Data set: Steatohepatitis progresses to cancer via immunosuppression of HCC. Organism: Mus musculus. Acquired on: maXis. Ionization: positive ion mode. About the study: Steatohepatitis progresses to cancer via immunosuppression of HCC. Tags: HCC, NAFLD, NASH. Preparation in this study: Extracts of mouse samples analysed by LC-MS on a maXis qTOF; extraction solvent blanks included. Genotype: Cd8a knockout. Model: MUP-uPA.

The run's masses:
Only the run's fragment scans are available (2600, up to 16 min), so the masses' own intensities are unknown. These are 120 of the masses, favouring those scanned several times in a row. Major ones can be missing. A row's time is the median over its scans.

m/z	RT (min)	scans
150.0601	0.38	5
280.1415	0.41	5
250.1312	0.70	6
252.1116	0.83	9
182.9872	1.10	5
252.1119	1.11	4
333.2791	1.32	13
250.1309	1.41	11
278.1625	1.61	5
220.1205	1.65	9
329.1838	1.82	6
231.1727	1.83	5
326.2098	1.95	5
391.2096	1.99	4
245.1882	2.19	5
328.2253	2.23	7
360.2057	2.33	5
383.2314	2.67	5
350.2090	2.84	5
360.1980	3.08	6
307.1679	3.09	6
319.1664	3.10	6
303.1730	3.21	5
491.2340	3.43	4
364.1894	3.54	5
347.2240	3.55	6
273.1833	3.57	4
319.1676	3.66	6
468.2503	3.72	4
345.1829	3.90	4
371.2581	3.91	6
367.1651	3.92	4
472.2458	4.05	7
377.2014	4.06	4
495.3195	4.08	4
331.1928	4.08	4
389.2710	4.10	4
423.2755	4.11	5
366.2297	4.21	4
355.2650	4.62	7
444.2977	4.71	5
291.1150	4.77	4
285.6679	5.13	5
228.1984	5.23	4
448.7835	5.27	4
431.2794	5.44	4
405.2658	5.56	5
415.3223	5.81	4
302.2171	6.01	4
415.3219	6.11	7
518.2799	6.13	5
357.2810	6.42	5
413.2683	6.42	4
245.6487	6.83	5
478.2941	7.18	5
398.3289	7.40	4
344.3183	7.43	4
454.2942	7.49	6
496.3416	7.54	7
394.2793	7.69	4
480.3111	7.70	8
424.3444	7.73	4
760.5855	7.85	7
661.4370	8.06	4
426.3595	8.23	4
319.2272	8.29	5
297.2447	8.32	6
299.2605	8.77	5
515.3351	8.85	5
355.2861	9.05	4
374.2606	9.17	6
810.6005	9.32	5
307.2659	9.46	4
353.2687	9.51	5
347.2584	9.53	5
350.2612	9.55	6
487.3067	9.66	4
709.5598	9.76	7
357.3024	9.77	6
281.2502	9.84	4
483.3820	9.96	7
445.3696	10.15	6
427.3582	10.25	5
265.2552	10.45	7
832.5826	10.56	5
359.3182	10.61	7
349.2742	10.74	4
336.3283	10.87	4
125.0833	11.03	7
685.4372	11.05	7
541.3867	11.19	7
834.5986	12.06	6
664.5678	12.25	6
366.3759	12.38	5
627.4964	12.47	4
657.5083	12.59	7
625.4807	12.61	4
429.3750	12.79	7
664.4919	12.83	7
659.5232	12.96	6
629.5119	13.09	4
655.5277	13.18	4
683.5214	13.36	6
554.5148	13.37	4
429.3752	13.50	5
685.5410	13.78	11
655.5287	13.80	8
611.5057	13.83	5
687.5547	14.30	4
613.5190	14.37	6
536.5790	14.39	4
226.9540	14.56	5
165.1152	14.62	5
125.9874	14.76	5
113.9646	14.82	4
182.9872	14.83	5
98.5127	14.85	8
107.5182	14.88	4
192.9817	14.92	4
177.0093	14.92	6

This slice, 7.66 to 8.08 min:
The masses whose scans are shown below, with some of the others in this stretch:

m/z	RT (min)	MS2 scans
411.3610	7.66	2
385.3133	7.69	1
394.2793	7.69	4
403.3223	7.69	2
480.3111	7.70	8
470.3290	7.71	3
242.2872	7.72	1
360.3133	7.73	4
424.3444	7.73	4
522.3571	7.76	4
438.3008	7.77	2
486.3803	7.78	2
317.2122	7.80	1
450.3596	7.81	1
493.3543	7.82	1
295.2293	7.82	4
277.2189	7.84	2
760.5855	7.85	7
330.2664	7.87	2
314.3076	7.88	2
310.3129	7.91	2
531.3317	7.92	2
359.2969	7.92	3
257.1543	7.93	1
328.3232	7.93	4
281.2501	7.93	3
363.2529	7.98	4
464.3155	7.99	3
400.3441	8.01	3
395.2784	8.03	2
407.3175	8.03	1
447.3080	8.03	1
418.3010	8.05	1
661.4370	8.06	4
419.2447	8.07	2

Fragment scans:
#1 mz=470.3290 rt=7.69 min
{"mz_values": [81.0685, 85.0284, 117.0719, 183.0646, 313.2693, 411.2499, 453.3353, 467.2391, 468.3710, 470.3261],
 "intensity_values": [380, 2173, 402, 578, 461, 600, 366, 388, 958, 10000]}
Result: Tentatively the lipid CAR 20:4 (C27H45NO4, [M+Na]+). Another ion of the same compound would help confirm this.
Peaks:
  85.0284 = C4H5O2+
  411.2499 = C24H36NaO4+ (C3H9N lost)
  470.3261 = precursor

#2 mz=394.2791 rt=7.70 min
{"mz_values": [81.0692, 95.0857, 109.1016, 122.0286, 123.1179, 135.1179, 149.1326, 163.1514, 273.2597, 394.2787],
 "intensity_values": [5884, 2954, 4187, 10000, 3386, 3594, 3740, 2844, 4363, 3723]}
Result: Tentatively S-geranylgeranyl-cysteine, CC(C)=CCCC(C)=CCCC(C)=CCCC(C)=CCSCC(N)C(=O)O (C23H39NO2S, [M+H]+). Likely class: Prenol lipids.
Chance of each structure for C23H39NO2S [M+H]+:
  S-geranylgeranyl-cysteine, CC(C)=CCCC(C)=CCCC(C)=CCCC(C)=CCSCC(N)C(=O)O, p=56%
  CC(C)=CCCC(C)=CCC(C=C(C)CCC=C(C)C)SCC(N)C(=O)O, p=6%
  CC(C)=CCCC(C)=CCCC(C)=CCCC(C)=CCNC(CS)C(=O)O, p=5%
  CC(C)=CCCC(C)=CCCC(C)=CCCC(C)=CCOC(=O)C(N)CS, p=3%
  none of these, p=30%
Peaks:
  81.0692 = C6H9+
  95.0857 = C7H11+
  109.1016 = C8H13+
  122.0286 = C3H8NO2S+
  123.1179 = C9H15+
  135.1179 = C10H15+
  149.1326 = C11H17+
  394.2787 = precursor

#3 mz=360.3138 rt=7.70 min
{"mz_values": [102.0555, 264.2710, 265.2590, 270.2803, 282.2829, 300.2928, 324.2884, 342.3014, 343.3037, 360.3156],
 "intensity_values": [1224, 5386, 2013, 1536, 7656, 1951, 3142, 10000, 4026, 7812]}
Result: Precursor loses H2O to 342.3014, 2 H2O to 324.2884, C2H4O2 to 300.2928. By mass alone: 102.0555 C4H8NO2+.

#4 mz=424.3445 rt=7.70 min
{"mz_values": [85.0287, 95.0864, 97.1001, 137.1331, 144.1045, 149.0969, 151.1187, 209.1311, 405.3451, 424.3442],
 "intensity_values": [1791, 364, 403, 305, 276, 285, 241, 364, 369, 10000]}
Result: Ion formula probably C25H46NO4+. Likely class: Fatty Acyls.
Peaks:
  85.0287 = C4H5O2+
  95.0864 = C7H11+
  97.1001 = C7H13+
  137.1331 = C10H17+
  149.0969 = C10H13O+
  209.1311 = C16H17+
  424.3442 = precursor

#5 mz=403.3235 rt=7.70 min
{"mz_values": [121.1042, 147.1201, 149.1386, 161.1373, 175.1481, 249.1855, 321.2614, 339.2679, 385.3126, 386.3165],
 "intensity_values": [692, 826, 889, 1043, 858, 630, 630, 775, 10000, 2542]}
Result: [M+H-H2O]+ of C26H44O4; a weak lead is CCOC(=O)CCC(C)C1CCC2C3CC(O)C4CC(O)CCC4(C)C3CCC12C or something close to it. Likely class: Steroids and steroid derivatives.
Chance of each structure:
  CCOC(=O)CCC(C)C1CCC2C3CC(O)C4CC(O)CCC4(C)C3CCC12C as [M+H-H2O]+, p=25%
  CCOC(=O)CCC(C)C1CCC2C3CC=C4CC(O)CCC4(C)C3CCC12C as [M+H]+, p=16%
  CCOC(=O)CCC(C)C1CCC2C3C(O)CC4CC(O)CCC4(C)C3CCC12C as [M+H-H2O]+, p=12%
  CCOC(=O)CCC(C)C1CCC2C3CCC4CC(O)CCC4(C)C3CC(O)C12C as [M+H-H2O]+, p=6%
  none of these, p=41%
Peaks:
  175.1481 = C13H19+
  249.1855 = C16H25O2+
  339.2679 = C24H35O+
  385.3126 = C26H41O2+ (H2O lost)

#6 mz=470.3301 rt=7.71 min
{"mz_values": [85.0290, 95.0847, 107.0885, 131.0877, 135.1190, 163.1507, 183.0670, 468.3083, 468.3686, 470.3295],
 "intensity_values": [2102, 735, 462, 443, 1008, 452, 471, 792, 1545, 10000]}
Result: Ion formula probably C27H45NNaO4+. Another ion of the same compound would help confirm this.

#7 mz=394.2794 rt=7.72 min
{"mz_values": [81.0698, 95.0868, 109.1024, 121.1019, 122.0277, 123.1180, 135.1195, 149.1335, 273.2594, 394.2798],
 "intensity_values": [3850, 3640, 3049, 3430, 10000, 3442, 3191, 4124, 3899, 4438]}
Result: Tentatively S-geranylgeranyl-cysteine, CC(C)=CCCC(C)=CCCC(C)=CCCC(C)=CCSCC(N)C(=O)O (C23H39NO2S, [M+H]+). Likely class: Prenol lipids.
Chance of each structure for C23H39NO2S [M+H]+:
  S-geranylgeranyl-cysteine, CC(C)=CCCC(C)=CCCC(C)=CCCC(C)=CCSCC(N)C(=O)O, p=55%
  CC(C)=CCCC(C)=CCC(C=C(C)CCC=C(C)C)SCC(N)C(=O)O, p=6%
  CC(C)=CCCC(C)=CCCC(C)=CCCC(C)=CCNC(CS)C(=O)O, p=5%
  CC(C)=CCCC(C)=CCCC(C)=CCCC(C)=CCOC(=O)C(N)CS, p=3%
  none of these, p=31%
Peaks:
  81.0698 = C6H9+
  95.0868 = C7H11+
  109.1024 = C8H13+
  121.1019 = C9H13+
  122.0277 = C3H8NO2S+
  123.1180 = C9H15+
  149.1335 = C11H17+
  394.2798 = precursor

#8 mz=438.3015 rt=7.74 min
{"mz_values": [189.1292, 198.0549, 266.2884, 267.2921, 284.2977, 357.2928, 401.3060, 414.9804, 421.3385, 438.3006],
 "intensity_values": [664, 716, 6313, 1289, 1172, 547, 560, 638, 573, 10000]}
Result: Ion formula probably C21H45NO6P+.

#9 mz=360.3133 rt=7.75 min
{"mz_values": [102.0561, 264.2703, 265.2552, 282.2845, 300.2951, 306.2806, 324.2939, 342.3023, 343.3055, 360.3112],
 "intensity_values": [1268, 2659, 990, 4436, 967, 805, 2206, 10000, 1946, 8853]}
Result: Tentatively the lipid Cer 20:0;O3 (C20H41NO4, [M+H]+).
Peaks:
  102.0561 = C4H8NO2+
  264.2703 = C18H34N+
  265.2552 = C18H33O+
  306.2806 = C20H36NO+ (3 H2O lost)
  342.3023 = C20H40NO3+ (H2O lost)
  360.3112 = precursor

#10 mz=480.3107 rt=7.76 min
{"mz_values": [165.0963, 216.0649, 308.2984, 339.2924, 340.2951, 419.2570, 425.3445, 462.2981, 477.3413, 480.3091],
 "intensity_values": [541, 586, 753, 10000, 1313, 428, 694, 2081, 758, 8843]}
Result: LPE 18:1, C23H46NO7P, [M+H]+; lysophosphatidylethanolamine by its class-specific fragments.
Peaks:
  339.2924 = C21H39O3+
  419.2570 = C21H40O6P+ (C2H7NO lost)
  462.2981 = C23H45NO6P+ (H2O lost)
  480.3091 = precursor

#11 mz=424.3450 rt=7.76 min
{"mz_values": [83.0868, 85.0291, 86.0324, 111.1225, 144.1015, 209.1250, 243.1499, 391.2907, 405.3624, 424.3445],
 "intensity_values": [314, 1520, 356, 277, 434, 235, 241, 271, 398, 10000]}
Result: Ion formula probably C25H46NO4+.

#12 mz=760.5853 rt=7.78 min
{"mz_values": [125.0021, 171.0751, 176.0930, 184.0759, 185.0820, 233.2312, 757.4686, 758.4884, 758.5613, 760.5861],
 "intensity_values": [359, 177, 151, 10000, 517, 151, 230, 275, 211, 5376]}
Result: Likely formula C42H82NO8P ([M+H]+, ion C42H83NO8P+). Likely class: Glycerophospholipids.
Peaks:
  184.0759 = C12H10NO+
  760.5861 = precursor

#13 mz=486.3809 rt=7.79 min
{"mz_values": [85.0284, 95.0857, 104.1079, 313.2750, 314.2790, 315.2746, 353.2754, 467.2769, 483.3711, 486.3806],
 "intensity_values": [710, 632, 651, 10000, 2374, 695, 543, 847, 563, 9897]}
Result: Candidate ion formulas, none certain: C27H52NO6+, score 0.48. By mass alone: 104.1079 C5H14NO+.

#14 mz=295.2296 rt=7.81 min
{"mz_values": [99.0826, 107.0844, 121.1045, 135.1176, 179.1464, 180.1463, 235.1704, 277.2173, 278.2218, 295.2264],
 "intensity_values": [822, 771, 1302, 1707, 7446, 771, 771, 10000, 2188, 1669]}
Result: The ion is C18H31O3+. This scan alone may not settle the call.
Peaks:
  107.0844 = C8H11+
  135.1176 = C10H15+
  235.1704 = C15H23O2+ (C3H8O lost)
  277.2173 = C18H29O2+ (H2O lost)
  295.2264 = precursor

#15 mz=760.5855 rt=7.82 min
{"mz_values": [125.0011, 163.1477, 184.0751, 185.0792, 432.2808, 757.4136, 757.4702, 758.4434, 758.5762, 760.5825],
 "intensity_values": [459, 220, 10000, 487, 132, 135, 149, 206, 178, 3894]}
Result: PC 34:1, C42H82NO8P, [M+H]+; phosphatidylcholine by its class-specific fragments.
Peaks:
  125.0011 = C2H6O4P+
  760.5825 = precursor

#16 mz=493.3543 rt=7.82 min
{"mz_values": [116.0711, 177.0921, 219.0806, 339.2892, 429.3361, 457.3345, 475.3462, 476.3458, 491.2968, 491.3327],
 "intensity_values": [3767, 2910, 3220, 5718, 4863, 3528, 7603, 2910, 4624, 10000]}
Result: Candidate ion formulas, none certain: C30H45N4O2+, score 0.09. Precursor loses 2 H2O to 457.3345, CH2O2 + H2O to 429.3361. By mass alone: 116.0711 C5H10NO2+.

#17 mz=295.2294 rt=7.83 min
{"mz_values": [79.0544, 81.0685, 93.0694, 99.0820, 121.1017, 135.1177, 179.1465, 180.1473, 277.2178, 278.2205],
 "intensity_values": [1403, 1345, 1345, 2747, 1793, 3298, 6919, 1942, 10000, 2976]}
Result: Tentatively the lipid FA 18:3;O (C18H30O3, [M+H]+).
Peaks:
  79.0544 = C6H7+
  81.0685 = C6H9+
  93.0694 = C7H9+
  99.0820 = C6H11O+
  121.1017 = C9H13+
  135.1177 = C10H15+
  277.2178 = C18H29O2+ (H2O lost)

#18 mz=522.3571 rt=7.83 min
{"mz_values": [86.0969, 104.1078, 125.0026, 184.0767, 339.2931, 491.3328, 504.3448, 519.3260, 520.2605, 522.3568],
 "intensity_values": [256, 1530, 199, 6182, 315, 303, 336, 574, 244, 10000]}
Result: Tentative: LPC 18:1 (C26H52NO7P, [M+H]+). Double-bond position and branching are not determined.
Peaks:
  86.0969 = C5H12N+
  104.1078 = C5H14NO+
  184.0767 = C12H10NO+
  504.3448 = C26H51NO6P+ (H2O lost)
  522.3568 = precursor

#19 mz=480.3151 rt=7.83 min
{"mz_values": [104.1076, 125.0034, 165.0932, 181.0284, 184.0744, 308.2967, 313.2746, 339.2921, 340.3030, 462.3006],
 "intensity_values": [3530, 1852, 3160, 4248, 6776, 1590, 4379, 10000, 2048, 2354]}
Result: The ion is C23H47NO7P+. Likely class: Glycerophospholipids. This scan alone may not settle the call.
Peaks:
  104.1076 = C5H14NO+
  308.2967 = C20H38NO+
  313.2746 = C19H37O3+
  339.2921 = C21H39O3+
  462.3006 = C23H45NO6P+ (H2O lost)

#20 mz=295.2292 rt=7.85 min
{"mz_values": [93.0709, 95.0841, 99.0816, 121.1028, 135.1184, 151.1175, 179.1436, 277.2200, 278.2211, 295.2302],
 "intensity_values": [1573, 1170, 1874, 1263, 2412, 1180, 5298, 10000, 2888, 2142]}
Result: Likely formula C18H30O3 ([M+H]+, ion C18H31O3+).

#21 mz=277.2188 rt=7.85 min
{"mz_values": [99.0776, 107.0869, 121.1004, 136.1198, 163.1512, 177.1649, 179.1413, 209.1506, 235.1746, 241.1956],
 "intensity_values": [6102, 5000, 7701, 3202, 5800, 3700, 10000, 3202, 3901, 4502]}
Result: Precursor loses 2 H2O to 241.1956. By mass alone: 107.0869 C8H11+.

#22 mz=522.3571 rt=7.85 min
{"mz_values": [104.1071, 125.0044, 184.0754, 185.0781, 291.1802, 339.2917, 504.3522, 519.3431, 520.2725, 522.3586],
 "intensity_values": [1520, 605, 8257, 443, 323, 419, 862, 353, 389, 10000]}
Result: LPC 18:1, C26H52NO7P, [M+H]+; lysophosphatidylcholine by its class-specific fragments.
Peaks:
  104.1071 = C5H14NO+
  184.0754 = C12H10NO+
  522.3586 = precursor

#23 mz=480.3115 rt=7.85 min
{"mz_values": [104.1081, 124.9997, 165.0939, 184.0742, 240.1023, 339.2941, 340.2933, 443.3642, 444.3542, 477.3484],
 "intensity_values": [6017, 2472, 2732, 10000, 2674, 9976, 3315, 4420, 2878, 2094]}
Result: Ion formula probably C23H47NO7P+.

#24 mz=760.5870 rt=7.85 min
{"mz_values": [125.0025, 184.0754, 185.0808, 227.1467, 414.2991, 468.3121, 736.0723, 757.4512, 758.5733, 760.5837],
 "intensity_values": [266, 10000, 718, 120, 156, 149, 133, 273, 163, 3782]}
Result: Level 3: PC 34:1 | C42H82NO8P | [M+H]+.
Peaks:
  184.0754 = C12H10NO+
  760.5837 = precursor

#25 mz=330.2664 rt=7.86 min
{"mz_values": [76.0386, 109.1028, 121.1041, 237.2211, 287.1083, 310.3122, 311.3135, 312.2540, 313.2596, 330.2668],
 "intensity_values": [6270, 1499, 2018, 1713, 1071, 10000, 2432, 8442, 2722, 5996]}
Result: The ion is C18H36NO4+.

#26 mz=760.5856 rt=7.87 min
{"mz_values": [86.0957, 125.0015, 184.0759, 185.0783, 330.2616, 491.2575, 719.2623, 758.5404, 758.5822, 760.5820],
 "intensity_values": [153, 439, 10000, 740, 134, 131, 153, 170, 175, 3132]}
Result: Likely formula C42H82NO8P ([M+H]+, ion C42H83NO8P+). Likely class: Glycerophospholipids.
Peaks:
  184.0759 = C12H10NO+
  760.5820 = precursor

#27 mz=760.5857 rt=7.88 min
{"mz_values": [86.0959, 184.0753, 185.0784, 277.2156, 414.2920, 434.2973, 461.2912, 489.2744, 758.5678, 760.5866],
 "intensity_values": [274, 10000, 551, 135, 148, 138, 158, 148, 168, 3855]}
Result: Level 3: PC 34:1 | C42H82NO8P | [M+H]+.

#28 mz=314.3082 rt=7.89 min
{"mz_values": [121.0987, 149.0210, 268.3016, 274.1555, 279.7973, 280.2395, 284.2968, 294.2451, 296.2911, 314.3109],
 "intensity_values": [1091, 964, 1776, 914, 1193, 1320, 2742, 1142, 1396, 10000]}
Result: Candidate ion formulas, none certain: C19H40NO2+, score 0.12. Precursor loses CH2O to 284.2968, CH2O2 to 268.3016.

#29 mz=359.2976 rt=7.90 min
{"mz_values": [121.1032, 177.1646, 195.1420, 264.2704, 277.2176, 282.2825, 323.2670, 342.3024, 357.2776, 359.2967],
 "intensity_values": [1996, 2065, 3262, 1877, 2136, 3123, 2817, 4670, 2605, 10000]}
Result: The ion is C24H39O2+. This scan alone may not settle the call. Some main peaks are unassigned, so the spectrum may be mixed.

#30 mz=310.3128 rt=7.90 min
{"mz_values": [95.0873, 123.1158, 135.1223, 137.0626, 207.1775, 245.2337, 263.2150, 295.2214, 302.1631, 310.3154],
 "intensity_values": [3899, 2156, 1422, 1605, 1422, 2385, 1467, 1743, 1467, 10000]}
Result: By mass alone: 95.0873 C7H11+.

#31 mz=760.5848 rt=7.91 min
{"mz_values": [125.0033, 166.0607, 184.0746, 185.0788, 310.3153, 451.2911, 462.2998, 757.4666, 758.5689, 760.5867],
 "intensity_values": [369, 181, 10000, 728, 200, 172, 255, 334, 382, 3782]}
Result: phosphatidylcholine; PC 34:1; C42H82NO8P; [M+H]+.

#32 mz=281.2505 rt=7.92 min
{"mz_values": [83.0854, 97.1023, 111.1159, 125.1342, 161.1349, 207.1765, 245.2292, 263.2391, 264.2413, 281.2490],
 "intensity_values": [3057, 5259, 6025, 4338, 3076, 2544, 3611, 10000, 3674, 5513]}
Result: Tentatively the lipid FA 18:2 (C18H32O2, [M+H]+).
Peaks:
  83.0854 = C6H11+
  97.1023 = C7H13+
  111.1159 = C8H15+
  125.1342 = C9H17+
  207.1765 = C14H23O+ (C4H10O lost)
  263.2391 = C18H31O+ (H2O lost)
  281.2490 = precursor

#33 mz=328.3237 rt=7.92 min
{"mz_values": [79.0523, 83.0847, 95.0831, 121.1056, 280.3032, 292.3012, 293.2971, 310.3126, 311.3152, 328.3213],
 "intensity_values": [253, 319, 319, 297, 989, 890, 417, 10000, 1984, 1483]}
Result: Likely formula C20H41NO2 ([M+H]+, ion C20H42NO2+).
Chance of each structure for C20H41NO2 [M+H]+:
  N,N-Dimethylsphingosine, CCCCCCCCCCCCCC=CC(O)C(CO)N(C)C, p=12%
  none of these, p=88%
Peaks:
  292.3012 = C20H38N+ (2 H2O lost)
  310.3126 = C20H40NO+ (H2O lost)
  328.3213 = precursor

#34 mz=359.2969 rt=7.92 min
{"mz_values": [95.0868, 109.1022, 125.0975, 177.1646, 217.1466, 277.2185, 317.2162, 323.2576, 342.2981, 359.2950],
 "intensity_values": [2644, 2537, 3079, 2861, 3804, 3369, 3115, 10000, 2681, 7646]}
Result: The ion is C24H39O2+. This scan alone may not settle the call.

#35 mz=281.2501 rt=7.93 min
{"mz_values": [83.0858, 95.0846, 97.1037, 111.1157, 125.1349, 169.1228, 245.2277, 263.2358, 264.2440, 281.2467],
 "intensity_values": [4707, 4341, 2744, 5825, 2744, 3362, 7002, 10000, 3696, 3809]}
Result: Likely formula C18H32O2 ([M+H]+, ion C18H33O2+). Likely class: Fatty Acyls.
Peaks:
  83.0858 = C6H11+
  95.0846 = C7H11+
  111.1157 = C8H15+
  169.1228 = C10H17O2+
  245.2277 = C18H29+ (2 H2O lost)
  263.2358 = C18H31O+ (H2O lost)
  281.2467 = precursor

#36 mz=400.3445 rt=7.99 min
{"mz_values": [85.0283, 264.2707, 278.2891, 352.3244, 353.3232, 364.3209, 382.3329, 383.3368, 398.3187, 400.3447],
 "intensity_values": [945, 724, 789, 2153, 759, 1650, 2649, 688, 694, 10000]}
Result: The ion is C23H46NO4+.
Peaks:
  85.0283 = C4H5O2+
  264.2707 = C18H34N+
  352.3244 = C22H42NO2+ (CH4O2 lost)
  364.3209 = C23H42NO2+ (2 H2O lost)
  382.3329 = C23H44NO3+ (H2O lost)
  400.3447 = precursor

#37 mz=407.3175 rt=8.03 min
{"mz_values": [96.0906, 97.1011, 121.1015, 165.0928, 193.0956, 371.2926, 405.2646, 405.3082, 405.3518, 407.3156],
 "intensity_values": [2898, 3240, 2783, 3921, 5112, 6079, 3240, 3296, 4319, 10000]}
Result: Ion formula probably C25H43O4+. Another ion of the same compound would help confirm this. Some main peaks are unassigned, so the spectrum may be mixed.

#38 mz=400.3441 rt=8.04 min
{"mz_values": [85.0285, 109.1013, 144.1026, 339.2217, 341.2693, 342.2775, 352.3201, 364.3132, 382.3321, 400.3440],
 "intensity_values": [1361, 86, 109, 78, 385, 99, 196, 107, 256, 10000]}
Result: Level 3: CAR 16:0 | C23H45NO4 | [M+H]+.
Peaks:
  85.0285 = C4H5O2+
  109.1013 = C8H13+
  144.1026 = C7H14NO2+
  341.2693 = C20H37O4+ (C3H9N lost)
  352.3201 = C22H42NO2+ (CH4O2 lost)
  382.3321 = C23H44NO3+ (H2O lost)
  400.3440 = precursor

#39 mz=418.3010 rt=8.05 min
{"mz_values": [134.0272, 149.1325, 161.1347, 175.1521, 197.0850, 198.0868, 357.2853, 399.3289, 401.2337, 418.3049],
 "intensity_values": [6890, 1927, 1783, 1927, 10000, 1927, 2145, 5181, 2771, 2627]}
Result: No confident match or formula.

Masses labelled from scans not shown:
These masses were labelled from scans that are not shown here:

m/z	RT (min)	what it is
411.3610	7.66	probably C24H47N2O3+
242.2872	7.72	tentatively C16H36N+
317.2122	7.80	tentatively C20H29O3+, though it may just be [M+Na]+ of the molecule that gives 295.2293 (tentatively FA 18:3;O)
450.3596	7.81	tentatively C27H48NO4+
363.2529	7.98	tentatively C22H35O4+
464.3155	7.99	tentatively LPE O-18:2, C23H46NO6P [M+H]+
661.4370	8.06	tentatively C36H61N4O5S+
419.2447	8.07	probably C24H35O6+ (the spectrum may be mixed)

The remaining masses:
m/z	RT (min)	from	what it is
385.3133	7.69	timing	probably [M+H-2H2O]+ of the molecule that gives 403.3223 (C26H44O4)
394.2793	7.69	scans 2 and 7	tentatively S-geranylgeranyl-cysteine, C23H39NO2S [M+H]+
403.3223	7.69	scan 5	tentatively CCOC(=O)CCC(C)C1CCC2C3CC(O)C4CC(O)CCC4(C)C3CCC12C or an isomer, C26H44O4 [M+H-H2O]+
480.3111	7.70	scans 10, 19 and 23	LPE 18:1, C23H46NO7P [M+H]+
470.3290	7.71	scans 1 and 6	tentatively CAR 20:4, C27H45NO4 [M+Na]+
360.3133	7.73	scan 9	tentatively Cer 20:0;O3, C20H41NO4 [M+H]+
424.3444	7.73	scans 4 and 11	tentatively C25H46NO4+
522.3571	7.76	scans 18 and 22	LPC 18:1, C26H52NO7P [M+H]+
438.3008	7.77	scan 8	tentatively C21H45NO6P+
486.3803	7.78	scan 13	unlabelled
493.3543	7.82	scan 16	unlabelled
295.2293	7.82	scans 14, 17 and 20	tentatively FA 18:3;O, C18H30O3 [M+H]+
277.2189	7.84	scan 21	unlabelled
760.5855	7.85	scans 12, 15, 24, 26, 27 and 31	PC 34:1, C42H82NO8P [M+H]+
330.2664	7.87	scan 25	probably C18H36NO4+
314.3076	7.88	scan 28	unlabelled
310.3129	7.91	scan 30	unlabelled
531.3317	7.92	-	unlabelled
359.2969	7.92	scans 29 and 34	probably C24H39O2+ (the spectrum may be mixed)
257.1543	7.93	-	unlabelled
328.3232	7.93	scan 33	probably C20H41NO2 [M+H]+
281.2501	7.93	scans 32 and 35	tentatively FA 18:2, C18H32O2 [M+H]+
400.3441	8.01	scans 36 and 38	CAR 16:0, C23H45NO4 [M+H]+
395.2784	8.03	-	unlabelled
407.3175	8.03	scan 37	tentatively C25H43O4+ (the spectrum may be mixed)
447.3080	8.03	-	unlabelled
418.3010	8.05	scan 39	unlabelled

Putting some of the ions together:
- At 7.69 min, 2 masses probably come from one molecule, tentatively CCOC(=O)CCC(C)C1CCC2C3CC(O)C4CC(O)CCC4(C)C3CCC12C or an isomer (C26H44O4): 403.3223 [M+H-H2O]+ and 385.3133 [M+H-2H2O]+.